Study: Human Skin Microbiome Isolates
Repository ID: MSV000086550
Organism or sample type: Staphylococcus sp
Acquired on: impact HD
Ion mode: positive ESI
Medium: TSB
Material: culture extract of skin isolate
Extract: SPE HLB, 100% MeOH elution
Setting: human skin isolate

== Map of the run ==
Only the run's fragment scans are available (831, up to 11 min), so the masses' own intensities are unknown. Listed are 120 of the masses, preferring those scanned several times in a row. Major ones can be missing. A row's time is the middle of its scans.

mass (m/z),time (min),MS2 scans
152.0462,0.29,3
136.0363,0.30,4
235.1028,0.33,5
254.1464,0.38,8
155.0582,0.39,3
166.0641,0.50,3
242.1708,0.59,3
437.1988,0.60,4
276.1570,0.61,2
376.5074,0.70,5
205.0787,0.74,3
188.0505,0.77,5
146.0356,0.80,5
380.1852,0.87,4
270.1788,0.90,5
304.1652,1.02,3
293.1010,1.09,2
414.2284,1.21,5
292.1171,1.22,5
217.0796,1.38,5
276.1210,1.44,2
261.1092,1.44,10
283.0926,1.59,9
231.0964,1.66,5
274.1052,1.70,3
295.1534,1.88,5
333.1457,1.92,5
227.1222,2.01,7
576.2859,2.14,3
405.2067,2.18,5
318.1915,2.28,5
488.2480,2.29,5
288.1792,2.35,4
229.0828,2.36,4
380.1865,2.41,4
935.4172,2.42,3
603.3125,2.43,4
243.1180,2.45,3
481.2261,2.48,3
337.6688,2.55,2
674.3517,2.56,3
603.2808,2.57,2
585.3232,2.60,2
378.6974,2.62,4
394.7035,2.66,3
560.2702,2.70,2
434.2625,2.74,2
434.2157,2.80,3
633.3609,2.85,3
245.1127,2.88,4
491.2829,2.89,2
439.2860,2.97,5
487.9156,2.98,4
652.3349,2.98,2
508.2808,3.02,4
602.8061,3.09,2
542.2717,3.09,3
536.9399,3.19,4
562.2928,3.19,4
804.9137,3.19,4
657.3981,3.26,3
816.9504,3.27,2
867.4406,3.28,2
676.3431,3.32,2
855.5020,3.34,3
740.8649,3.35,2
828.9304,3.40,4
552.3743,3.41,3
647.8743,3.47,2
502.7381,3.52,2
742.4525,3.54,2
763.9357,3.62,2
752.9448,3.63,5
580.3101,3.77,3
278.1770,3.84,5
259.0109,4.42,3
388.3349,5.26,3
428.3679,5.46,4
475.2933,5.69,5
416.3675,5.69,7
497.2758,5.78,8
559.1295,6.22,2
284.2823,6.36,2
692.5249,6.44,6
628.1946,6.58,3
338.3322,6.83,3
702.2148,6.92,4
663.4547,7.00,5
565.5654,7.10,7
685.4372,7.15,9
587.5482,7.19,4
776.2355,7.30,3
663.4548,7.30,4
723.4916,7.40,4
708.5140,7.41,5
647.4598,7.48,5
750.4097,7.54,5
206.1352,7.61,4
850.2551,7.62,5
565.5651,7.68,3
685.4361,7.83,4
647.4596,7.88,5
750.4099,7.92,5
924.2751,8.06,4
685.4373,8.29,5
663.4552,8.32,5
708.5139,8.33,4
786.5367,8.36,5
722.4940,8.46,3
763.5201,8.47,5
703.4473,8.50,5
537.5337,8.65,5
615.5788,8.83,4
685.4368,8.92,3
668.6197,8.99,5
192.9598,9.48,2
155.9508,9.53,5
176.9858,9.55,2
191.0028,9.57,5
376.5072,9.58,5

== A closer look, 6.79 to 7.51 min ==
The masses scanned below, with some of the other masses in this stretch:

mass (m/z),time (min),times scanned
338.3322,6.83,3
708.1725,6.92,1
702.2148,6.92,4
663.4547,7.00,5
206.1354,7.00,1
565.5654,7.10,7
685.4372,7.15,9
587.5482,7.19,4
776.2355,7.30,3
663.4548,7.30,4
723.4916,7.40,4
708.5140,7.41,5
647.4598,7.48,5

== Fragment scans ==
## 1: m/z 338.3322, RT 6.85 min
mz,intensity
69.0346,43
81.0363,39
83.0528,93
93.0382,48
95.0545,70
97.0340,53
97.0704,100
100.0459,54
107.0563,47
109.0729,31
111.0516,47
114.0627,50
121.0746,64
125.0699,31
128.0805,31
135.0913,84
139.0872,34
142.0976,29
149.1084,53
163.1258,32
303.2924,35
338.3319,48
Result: Low-mass fragments fit 135.0913 C8H11N2+.

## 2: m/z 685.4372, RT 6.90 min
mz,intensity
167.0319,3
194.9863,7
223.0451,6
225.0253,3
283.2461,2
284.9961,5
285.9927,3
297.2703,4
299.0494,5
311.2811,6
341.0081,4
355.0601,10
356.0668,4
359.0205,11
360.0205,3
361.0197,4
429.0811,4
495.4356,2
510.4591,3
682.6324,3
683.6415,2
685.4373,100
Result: Ion formula C42H63NaO4P+; adduct and structure open. Another ion of the same compound would help confirm this.

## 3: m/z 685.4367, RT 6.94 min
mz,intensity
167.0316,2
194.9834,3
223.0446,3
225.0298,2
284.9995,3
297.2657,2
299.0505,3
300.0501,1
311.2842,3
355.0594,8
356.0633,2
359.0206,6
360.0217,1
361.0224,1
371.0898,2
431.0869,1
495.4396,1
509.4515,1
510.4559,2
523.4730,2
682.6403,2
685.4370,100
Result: Ion formula C42H63NaO4P+; adduct and structure open. Another ion of the same compound would help confirm this.

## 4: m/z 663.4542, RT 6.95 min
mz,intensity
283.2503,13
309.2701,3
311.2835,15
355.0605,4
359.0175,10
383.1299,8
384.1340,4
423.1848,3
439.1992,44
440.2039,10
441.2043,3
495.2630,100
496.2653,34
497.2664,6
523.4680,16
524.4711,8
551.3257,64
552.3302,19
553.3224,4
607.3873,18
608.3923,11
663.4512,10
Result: Ion formula C42H64O4P+; adduct and structure open. A better scan would help confirm this.

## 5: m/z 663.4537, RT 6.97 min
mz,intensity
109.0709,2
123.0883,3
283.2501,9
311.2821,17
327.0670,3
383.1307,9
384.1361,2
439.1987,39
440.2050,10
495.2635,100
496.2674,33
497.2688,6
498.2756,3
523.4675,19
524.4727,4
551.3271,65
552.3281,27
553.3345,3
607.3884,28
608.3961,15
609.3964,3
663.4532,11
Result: Likely Tris(2,4-di-tert-butylphenyl)phosphate, CC(C)(C)c1ccc(OP(=O)(Oc2ccc(C(C)(C)C)cc2C(C)(C)C)Oc2ccc(C(C)(C)C)cc2C(C)(C)C)c(C(C)(C)C)c1 (C42H63O4P, [M+H]+).

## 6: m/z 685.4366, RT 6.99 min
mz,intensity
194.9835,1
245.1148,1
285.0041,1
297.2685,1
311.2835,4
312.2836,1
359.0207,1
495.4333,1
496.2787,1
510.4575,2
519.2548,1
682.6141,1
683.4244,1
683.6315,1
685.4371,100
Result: Ion formula C42H63NaO4P+; adduct and structure open. Another ion of the same compound would help confirm this.

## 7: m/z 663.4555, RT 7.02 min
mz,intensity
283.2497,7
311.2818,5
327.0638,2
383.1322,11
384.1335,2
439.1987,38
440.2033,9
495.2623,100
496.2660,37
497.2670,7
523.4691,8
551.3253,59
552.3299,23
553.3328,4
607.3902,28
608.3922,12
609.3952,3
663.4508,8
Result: Ion formula C42H64O4P+; adduct and structure open. A better scan would help confirm this.

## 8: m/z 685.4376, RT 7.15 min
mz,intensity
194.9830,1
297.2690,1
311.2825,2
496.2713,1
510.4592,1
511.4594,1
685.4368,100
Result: Best ion formula, uncertain: C37H67O7P2+. A better scan would help confirm this.

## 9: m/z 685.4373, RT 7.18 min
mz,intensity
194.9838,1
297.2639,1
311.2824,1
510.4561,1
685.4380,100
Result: Best ion formula, uncertain: C37H67O7P2+. A better scan would help confirm this.

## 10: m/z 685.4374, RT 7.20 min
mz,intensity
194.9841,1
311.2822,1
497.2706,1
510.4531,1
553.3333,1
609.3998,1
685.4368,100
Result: Best ion formula, uncertain: C37H67O7P2+. A better scan would help confirm this.

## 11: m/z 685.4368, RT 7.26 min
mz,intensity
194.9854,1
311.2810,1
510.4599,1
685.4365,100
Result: Best ion formula, uncertain: C37H67O7P2+. A better scan would help confirm this.

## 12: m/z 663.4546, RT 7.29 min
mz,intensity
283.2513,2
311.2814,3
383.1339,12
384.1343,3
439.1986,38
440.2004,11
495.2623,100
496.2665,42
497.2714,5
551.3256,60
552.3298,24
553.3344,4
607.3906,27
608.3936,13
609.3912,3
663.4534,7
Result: Ion formula C42H64O4P+; adduct and structure open. A better scan would help confirm this.

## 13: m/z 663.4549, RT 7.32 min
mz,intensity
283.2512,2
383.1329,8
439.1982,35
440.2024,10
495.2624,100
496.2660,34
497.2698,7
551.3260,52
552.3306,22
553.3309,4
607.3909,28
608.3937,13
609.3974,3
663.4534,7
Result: Ion formula C42H64O4P+; adduct and structure open. A better scan would help confirm this.

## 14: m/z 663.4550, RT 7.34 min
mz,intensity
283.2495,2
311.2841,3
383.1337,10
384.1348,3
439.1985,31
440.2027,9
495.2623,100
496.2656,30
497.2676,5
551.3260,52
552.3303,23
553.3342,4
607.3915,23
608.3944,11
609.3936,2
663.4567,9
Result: Ion formula C42H64O4P+; adduct and structure open. A better scan would help confirm this.

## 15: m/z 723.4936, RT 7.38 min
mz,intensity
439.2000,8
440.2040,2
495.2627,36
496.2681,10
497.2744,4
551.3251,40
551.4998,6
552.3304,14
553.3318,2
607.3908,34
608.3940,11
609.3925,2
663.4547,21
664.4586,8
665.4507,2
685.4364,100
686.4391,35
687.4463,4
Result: Best ion formula, uncertain: C39H73NaO8P+. Another ion of the same compound would help confirm this. Some main peaks are unassigned, so the spectrum may be mixed.

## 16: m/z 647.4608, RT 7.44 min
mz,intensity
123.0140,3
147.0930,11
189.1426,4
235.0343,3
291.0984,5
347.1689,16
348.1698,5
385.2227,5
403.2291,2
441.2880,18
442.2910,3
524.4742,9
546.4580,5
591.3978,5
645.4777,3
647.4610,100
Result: Best ion formula, uncertain: C42H64O3P+. A better scan would help confirm this.

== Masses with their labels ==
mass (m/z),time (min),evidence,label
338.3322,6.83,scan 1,unknown
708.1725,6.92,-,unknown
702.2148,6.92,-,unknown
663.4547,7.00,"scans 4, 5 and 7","likely Tris(2,4-di-tert-butylphenyl)phosphate, C42H63O4P [M+H]+, usually a lab contaminant"
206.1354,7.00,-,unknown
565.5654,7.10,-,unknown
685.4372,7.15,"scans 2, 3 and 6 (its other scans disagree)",probably C42H63NaO4P+
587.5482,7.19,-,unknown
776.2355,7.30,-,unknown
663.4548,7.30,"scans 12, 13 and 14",probably C42H64O4P+
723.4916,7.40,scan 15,tentatively C39H73NaO8P+ (the spectrum may be mixed)
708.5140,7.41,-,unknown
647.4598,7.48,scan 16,tentatively C42H64O3P+